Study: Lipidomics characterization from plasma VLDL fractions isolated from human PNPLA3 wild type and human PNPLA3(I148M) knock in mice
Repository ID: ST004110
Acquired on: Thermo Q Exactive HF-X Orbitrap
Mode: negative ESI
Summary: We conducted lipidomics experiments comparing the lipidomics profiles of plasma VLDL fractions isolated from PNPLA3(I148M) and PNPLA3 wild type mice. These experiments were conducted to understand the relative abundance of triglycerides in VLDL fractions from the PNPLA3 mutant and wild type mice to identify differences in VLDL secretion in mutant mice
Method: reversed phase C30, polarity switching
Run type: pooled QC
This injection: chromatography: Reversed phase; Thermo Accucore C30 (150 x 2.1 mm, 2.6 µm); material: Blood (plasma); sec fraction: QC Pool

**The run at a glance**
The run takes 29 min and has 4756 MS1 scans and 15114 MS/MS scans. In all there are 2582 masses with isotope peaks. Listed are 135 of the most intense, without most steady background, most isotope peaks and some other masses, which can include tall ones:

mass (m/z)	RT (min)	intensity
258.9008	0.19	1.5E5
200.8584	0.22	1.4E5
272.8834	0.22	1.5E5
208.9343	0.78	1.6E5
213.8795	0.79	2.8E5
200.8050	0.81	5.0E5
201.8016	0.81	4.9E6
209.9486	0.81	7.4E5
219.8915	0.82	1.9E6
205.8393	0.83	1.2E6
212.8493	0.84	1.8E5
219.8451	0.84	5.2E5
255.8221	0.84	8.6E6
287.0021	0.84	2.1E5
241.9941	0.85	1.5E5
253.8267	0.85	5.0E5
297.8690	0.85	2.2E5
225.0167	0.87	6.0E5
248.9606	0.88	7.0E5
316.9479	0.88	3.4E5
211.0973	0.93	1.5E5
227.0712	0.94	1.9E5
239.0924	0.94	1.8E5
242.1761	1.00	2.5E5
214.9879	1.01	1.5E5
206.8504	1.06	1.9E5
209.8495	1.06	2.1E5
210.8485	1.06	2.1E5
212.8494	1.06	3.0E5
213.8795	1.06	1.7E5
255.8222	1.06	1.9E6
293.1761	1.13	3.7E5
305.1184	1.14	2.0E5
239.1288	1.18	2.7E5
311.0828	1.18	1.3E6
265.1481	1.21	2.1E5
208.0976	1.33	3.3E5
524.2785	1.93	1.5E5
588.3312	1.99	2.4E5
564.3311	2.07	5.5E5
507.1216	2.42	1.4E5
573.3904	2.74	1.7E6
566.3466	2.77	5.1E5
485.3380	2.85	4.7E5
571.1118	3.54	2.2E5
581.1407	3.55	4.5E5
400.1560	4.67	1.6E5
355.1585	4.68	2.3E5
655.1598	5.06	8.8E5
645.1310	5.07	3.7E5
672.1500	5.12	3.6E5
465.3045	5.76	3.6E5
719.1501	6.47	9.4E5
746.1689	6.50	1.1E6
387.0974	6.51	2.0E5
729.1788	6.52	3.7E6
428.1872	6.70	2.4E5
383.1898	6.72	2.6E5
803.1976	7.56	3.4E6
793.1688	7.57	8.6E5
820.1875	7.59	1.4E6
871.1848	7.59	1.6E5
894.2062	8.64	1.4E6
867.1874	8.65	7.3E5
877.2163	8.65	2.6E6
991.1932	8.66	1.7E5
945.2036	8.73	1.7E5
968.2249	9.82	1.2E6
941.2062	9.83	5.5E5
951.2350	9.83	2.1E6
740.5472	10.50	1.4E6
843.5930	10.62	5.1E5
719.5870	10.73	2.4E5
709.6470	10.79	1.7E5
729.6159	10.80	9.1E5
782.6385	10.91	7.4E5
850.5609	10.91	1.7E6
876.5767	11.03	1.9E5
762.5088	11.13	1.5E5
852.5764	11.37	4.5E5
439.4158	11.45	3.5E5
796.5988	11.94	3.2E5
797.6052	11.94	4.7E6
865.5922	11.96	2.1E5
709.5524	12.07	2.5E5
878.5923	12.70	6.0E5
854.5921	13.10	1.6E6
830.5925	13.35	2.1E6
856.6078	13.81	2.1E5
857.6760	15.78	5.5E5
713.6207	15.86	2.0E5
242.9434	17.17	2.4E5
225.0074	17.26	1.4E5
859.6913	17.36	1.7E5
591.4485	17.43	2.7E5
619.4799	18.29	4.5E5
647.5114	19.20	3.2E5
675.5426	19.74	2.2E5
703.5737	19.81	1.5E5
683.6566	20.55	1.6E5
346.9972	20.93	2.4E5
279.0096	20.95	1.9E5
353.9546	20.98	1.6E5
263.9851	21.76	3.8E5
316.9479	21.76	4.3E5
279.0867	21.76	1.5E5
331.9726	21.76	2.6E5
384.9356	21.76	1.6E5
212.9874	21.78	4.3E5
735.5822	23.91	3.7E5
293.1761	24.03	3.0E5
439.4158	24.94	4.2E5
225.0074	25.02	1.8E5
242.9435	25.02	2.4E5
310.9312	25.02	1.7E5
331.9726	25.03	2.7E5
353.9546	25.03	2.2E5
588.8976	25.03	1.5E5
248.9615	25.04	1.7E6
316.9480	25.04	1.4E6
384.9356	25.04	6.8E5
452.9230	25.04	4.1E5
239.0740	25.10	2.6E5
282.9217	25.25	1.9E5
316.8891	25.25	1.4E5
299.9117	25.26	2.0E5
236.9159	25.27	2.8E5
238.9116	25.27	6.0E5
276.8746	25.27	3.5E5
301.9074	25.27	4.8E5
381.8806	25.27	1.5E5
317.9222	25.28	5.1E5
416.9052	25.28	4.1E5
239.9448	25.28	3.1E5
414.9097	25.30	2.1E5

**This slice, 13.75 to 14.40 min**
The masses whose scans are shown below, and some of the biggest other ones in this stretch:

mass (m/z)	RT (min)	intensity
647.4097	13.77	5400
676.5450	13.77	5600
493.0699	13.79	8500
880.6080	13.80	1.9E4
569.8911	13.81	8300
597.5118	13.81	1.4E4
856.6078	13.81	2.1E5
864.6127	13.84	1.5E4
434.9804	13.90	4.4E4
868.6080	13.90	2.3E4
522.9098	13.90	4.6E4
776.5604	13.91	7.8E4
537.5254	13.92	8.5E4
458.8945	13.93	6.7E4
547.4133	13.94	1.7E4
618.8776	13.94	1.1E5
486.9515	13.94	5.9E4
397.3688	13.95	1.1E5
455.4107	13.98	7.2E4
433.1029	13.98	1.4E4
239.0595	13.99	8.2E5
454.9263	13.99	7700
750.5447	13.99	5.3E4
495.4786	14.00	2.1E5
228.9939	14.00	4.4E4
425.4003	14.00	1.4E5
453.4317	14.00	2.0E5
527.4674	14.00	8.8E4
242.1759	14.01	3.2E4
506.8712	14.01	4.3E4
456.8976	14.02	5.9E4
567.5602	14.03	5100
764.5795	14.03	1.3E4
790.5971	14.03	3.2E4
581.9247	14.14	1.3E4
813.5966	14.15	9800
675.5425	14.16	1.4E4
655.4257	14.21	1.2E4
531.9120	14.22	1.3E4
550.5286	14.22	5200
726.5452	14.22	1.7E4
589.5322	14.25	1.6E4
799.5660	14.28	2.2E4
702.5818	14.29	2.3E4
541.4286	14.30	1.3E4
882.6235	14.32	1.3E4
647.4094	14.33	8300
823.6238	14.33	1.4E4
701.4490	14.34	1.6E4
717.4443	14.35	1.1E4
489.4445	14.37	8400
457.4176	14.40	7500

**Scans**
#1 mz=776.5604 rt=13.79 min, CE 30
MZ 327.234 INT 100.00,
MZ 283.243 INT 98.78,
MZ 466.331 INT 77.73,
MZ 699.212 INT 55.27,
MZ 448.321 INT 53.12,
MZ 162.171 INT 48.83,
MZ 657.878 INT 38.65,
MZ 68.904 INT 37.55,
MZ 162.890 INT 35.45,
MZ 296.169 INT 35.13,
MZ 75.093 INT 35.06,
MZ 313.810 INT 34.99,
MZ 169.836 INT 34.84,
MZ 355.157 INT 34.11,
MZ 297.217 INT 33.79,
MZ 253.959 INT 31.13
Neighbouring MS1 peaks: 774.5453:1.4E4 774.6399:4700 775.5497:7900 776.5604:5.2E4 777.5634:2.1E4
Probably PE O-40:6, C45H80NO7P, as [M-H]-.

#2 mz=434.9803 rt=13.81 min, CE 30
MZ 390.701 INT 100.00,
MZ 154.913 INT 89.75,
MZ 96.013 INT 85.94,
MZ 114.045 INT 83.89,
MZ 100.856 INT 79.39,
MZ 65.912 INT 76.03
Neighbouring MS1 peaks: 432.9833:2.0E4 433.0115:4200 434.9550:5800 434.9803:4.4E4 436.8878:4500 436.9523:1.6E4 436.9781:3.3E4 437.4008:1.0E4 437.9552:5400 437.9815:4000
Likely inorganic or metal-containing ion. (p = 0.65)

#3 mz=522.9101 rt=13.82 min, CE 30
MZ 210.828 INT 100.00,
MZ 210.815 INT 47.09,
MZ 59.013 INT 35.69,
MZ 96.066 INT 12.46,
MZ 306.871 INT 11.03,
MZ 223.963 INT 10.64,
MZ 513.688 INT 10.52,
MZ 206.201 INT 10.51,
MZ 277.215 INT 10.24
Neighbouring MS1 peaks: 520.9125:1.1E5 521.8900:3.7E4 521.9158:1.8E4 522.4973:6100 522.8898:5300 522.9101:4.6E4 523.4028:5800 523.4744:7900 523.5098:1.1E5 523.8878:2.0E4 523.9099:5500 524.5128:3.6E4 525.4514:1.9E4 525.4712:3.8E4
Likely inorganic or metal-containing ion. (p = 0.65)

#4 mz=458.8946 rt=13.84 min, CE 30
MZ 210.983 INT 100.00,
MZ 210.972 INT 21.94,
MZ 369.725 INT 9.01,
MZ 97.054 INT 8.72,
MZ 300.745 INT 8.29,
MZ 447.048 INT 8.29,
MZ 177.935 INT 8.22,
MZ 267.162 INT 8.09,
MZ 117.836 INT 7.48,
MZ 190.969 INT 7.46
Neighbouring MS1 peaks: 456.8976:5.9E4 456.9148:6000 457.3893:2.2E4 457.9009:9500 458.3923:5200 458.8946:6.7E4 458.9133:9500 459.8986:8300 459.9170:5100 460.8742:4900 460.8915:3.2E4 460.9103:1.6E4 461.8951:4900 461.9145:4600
Likely inorganic or metal-containing ion. (p = 0.65)

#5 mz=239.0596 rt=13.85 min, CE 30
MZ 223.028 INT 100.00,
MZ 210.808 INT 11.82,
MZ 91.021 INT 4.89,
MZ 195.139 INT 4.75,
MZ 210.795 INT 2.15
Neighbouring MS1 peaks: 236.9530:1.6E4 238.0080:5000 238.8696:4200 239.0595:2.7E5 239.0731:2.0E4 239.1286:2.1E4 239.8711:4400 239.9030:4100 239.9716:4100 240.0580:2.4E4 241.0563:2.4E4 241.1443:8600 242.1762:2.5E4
Tentative formulas, best first: C11H12ClN2O2-, score 0.47; C8H15O6S-, score 0.13.

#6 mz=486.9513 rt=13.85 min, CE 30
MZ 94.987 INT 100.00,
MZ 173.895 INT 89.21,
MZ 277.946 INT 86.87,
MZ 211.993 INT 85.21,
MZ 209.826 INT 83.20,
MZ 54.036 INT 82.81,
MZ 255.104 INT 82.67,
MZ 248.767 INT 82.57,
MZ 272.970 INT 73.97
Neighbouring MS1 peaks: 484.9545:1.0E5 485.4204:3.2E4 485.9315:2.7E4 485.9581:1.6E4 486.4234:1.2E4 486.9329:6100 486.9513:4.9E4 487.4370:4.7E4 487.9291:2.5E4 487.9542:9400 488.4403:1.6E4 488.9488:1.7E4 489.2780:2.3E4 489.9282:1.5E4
Likely inorganic or metal-containing ion. (p = 0.65) The spectrum may be mixed.

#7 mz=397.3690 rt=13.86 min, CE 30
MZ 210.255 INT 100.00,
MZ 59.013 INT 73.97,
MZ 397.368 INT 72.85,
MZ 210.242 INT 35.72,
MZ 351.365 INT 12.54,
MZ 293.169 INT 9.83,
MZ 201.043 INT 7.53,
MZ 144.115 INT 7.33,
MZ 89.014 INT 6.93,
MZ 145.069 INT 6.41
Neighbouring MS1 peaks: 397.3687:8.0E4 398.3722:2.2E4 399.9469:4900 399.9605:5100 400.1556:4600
The ion is C25H49O3-.

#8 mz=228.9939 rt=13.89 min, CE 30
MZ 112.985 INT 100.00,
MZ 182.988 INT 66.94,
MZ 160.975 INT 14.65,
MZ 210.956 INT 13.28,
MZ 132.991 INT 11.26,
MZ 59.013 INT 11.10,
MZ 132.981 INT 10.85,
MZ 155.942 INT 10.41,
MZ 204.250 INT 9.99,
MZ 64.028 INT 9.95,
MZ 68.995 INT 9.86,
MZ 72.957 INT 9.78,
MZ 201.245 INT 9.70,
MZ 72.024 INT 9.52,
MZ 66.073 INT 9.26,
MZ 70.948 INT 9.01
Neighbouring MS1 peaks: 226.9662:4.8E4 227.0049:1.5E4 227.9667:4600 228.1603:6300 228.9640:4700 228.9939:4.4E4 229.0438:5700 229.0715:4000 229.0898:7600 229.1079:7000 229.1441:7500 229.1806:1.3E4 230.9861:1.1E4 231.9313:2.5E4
The ion is C4H3F6O4-. A better scan would help confirm this. (p = 0.96) The spectrum may be mixed.
Fragment ions: 68.995 CF3-; 112.985 C2F3O2-; 132.991 C2HF4O2-; 182.988 C3HF6O2-

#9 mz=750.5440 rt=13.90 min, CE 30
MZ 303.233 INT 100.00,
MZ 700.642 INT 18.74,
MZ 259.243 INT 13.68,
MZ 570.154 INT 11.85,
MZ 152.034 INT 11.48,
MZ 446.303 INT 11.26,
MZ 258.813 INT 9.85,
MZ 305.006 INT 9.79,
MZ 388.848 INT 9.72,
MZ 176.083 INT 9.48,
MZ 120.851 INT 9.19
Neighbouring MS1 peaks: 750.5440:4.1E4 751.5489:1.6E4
C43H77NO7P-; most likely C43H78NO7P as [M-H]-. No structure assigned. (p = 0.87). Likely class: Glycerophospholipids.
Fragment ions: 259.243 C19H31-; 303.233 C20H31O2-; 446.303 C23H45NO5P-

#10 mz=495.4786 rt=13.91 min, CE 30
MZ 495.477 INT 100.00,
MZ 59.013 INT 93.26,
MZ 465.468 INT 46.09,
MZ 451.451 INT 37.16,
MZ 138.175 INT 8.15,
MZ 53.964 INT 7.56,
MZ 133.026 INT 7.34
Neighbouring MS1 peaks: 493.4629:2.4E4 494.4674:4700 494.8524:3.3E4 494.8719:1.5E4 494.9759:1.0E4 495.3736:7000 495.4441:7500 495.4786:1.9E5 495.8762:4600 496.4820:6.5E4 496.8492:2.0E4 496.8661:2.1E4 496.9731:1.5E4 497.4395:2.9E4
The ion is C32H63O3-.

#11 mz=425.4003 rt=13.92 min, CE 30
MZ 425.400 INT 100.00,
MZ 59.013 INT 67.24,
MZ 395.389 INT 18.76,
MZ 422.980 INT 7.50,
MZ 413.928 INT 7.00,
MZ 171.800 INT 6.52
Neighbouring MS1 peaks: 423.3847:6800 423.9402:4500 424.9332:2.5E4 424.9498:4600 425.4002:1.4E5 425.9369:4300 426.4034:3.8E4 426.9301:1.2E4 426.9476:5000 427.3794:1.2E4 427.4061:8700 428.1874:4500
The ion is C27H53O3-.

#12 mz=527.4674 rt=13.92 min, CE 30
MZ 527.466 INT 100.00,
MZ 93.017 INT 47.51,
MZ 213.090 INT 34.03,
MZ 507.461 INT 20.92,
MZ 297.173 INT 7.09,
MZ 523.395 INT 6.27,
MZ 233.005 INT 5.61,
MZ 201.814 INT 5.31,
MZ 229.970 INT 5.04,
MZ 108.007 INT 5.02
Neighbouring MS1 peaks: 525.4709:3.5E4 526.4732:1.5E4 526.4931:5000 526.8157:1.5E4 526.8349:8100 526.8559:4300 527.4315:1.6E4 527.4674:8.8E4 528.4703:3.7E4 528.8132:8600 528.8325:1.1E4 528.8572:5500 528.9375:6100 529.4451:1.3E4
Best ion formula, uncertain: C32H63O5-. Another ion of the same compound would help confirm this.

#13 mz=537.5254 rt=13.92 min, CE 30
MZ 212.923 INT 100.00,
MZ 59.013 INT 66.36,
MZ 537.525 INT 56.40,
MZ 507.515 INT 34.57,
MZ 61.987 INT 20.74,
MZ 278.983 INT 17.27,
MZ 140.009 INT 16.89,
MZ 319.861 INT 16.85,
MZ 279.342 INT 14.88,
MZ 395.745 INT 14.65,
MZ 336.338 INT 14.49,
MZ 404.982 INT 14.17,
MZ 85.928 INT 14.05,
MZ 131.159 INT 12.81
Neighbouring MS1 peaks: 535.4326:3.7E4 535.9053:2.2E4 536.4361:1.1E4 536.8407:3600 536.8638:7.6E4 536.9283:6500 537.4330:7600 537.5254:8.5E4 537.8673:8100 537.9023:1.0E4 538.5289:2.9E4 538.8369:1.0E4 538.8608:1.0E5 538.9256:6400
Likely inorganic or metal-containing ion. (p = 0.65)

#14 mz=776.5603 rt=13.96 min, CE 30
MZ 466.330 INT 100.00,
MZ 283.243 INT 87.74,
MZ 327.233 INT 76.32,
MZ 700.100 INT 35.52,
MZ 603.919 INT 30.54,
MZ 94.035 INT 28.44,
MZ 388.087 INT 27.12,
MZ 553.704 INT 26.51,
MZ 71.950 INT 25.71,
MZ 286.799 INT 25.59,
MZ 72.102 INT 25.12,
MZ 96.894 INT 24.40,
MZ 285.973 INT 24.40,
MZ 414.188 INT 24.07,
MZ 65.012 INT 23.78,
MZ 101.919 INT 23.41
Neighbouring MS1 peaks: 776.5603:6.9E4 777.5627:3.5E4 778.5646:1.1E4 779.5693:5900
Best ion formula, uncertain: C45H79NO7P-. A better scan would help confirm this.

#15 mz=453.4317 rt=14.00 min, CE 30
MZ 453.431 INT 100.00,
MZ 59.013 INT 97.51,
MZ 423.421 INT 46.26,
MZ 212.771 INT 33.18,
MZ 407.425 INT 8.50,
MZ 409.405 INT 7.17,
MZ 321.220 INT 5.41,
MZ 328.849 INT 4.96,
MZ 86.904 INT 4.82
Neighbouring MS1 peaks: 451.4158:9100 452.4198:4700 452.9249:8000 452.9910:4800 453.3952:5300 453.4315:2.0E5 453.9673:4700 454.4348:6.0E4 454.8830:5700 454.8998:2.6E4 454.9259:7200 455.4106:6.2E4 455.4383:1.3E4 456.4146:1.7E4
The ion is C29H57O3-.

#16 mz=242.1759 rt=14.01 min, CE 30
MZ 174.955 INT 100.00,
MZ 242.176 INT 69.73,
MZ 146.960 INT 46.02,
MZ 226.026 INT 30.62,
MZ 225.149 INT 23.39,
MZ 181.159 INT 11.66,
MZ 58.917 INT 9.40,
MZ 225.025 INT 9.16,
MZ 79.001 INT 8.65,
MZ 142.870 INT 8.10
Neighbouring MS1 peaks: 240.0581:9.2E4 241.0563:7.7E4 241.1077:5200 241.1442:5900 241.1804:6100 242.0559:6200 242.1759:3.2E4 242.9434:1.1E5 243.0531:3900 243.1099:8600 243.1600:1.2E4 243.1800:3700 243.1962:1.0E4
Best ion formula, uncertain: C13H24NO3-. This spectrum alone may not be enough to confirm it. Some main peaks are unassigned, so the spectrum may be mixed.

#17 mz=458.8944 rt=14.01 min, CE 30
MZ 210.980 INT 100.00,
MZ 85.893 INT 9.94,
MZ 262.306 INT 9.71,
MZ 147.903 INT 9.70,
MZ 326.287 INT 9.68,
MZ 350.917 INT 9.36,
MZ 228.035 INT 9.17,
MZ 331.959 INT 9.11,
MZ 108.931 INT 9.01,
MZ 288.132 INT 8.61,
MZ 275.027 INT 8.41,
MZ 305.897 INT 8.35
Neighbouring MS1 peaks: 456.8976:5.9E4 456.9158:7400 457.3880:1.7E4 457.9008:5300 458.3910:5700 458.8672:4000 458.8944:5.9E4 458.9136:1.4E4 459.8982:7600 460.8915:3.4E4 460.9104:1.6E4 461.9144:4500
Likely inorganic or metal-containing ion. (p = 0.65)

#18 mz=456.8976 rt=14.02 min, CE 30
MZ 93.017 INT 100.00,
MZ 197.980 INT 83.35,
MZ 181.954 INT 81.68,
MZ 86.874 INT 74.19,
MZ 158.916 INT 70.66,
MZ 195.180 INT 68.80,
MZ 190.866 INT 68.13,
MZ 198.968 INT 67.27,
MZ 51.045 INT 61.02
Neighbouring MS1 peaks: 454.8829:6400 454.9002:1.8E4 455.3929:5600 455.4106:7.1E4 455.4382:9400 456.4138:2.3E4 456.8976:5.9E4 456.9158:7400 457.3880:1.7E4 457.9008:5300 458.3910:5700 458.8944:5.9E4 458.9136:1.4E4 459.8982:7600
Likely inorganic or metal-containing ion. (p = 0.65)

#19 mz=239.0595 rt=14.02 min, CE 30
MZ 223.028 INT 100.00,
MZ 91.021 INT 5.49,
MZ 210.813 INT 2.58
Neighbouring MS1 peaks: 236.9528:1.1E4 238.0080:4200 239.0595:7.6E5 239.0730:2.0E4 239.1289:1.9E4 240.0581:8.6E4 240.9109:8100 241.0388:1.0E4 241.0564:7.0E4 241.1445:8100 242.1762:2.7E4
Tentative formulas, best first: C8H15O6S-, score 0.34; C11H12ClN2O2-, score 0.10.

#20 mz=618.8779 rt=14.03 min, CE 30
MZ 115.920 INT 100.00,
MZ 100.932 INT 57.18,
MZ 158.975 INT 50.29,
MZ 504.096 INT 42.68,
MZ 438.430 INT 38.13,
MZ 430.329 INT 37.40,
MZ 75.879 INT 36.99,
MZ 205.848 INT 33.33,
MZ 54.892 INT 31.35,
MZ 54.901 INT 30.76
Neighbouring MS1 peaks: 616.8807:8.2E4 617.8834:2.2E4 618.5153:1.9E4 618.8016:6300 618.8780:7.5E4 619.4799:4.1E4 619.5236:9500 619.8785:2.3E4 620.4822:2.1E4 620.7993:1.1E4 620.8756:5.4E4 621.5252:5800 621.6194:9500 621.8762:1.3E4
Likely inorganic or metal-containing ion. (p = 0.65)

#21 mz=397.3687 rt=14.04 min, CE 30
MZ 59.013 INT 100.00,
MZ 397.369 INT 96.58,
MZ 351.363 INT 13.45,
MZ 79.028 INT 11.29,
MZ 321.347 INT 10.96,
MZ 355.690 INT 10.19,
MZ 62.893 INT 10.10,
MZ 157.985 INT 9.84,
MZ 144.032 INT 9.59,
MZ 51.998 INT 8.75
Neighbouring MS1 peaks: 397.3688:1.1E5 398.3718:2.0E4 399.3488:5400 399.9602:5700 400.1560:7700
Best ion formula, uncertain: C25H49O3-.

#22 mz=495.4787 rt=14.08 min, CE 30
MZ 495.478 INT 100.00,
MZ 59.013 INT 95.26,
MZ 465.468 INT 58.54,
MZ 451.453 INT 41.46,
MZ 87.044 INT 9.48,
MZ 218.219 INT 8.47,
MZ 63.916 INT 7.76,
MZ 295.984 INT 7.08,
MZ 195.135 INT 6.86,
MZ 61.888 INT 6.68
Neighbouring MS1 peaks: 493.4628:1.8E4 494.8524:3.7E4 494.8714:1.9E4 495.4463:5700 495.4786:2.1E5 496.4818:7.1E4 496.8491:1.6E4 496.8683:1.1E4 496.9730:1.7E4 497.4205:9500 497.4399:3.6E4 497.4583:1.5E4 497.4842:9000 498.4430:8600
The ion is C32H63O3-.

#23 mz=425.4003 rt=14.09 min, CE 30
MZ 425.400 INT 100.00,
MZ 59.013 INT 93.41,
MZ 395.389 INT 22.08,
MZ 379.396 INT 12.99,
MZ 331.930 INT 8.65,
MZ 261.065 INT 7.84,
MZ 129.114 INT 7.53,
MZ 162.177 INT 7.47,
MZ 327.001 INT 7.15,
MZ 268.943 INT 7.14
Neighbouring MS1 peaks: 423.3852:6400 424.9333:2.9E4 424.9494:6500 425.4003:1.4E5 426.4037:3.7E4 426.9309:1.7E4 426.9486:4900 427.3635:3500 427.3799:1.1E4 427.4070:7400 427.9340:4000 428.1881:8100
Best ion formula, uncertain: C27H53O3-. A better scan would help confirm this.

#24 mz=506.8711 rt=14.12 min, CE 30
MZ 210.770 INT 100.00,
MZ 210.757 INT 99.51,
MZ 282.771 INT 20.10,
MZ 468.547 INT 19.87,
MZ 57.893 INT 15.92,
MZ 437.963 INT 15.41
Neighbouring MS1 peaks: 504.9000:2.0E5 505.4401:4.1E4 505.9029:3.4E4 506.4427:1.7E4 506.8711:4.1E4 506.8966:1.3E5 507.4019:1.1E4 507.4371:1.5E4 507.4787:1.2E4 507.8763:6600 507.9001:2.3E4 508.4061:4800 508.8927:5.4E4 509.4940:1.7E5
Likely inorganic or metal-containing ion. (p = 0.65) The spectrum may be mixed.

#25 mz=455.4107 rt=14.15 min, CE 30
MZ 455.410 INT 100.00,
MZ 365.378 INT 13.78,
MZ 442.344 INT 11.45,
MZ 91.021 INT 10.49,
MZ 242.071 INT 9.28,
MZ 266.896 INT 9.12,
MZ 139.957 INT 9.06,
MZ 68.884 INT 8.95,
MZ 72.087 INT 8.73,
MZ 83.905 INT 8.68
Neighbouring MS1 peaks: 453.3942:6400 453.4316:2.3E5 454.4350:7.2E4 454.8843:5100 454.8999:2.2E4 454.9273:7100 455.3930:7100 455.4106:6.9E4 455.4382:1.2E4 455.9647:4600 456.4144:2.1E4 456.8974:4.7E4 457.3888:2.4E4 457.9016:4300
Best ion formula, uncertain: C28H55O4-.

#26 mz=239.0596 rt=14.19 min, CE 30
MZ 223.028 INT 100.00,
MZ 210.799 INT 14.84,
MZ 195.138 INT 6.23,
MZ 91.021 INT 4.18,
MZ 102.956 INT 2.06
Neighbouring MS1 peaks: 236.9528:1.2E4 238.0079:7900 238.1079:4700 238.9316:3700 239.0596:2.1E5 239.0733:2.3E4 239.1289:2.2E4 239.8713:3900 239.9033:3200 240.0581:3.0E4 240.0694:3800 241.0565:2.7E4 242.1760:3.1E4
Tentative formulas, best first: C8H15O6S-, score 0.55; C11H12ClN2O2-, score 0.17. If right, neutral C8H16O6S, [M-H]-.

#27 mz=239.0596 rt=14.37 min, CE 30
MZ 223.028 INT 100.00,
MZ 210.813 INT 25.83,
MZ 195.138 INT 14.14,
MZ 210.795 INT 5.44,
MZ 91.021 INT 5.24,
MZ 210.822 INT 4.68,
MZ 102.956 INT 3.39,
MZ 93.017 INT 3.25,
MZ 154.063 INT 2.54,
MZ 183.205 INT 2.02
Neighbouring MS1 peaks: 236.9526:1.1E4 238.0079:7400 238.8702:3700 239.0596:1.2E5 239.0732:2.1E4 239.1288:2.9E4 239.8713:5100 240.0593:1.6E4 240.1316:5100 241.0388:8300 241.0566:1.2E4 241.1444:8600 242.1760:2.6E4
Tentative formulas, best first: C8H15O6S-, score 0.16.

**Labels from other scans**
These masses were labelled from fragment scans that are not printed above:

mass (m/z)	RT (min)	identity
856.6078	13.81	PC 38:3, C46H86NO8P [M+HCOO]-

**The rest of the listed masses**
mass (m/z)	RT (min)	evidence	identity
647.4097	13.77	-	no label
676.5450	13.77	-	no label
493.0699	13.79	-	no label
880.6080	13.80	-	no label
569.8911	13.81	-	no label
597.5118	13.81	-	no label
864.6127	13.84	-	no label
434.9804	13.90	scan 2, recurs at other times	probably an inorganic or metal-containing ion (perhaps background, or a peak's tail)
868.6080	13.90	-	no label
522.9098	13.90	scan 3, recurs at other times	probably an inorganic or metal-containing ion (perhaps background, or a peak's tail)
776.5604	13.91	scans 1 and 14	likely PE O-40:6, C45H80NO7P [M-H]-
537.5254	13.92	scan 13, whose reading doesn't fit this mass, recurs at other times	no label (perhaps background, or a peak's tail)
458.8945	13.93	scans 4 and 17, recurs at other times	probably an inorganic or metal-containing ion (perhaps background, or a peak's tail)
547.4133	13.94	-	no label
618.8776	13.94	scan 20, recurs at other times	probably an inorganic or metal-containing ion (perhaps background, or a peak's tail)
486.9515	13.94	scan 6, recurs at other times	probably an inorganic or metal-containing ion (perhaps background, or a peak's tail)
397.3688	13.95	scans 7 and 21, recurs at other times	probably C25H49O3- (perhaps background, or a peak's tail)
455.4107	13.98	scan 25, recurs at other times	tentatively C28H55O4- (perhaps background, or a peak's tail)
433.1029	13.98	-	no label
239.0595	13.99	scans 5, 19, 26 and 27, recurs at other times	no label (perhaps background, or a peak's tail)
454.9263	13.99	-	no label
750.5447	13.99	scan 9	probably C43H78NO7P [M-H]-
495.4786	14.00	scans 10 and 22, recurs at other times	probably C32H63O3- (perhaps background, or a peak's tail)
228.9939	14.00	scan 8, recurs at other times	probably C4H3F6O4- (the spectrum may be mixed) (perhaps background, or a peak's tail)
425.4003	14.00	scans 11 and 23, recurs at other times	probably C27H53O3- (perhaps background, or a peak's tail)
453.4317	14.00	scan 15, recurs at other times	probably C29H57O3- (perhaps background, or a peak's tail)
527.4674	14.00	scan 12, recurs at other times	tentatively C32H63O5- (perhaps background, or a peak's tail)
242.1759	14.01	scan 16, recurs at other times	tentatively C13H24NO3- (the spectrum may be mixed) (perhaps background, or a peak's tail)
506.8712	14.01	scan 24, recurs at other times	probably an inorganic or metal-containing ion (perhaps background, or a peak's tail)
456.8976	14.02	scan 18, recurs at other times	probably an inorganic or metal-containing ion (perhaps background, or a peak's tail)
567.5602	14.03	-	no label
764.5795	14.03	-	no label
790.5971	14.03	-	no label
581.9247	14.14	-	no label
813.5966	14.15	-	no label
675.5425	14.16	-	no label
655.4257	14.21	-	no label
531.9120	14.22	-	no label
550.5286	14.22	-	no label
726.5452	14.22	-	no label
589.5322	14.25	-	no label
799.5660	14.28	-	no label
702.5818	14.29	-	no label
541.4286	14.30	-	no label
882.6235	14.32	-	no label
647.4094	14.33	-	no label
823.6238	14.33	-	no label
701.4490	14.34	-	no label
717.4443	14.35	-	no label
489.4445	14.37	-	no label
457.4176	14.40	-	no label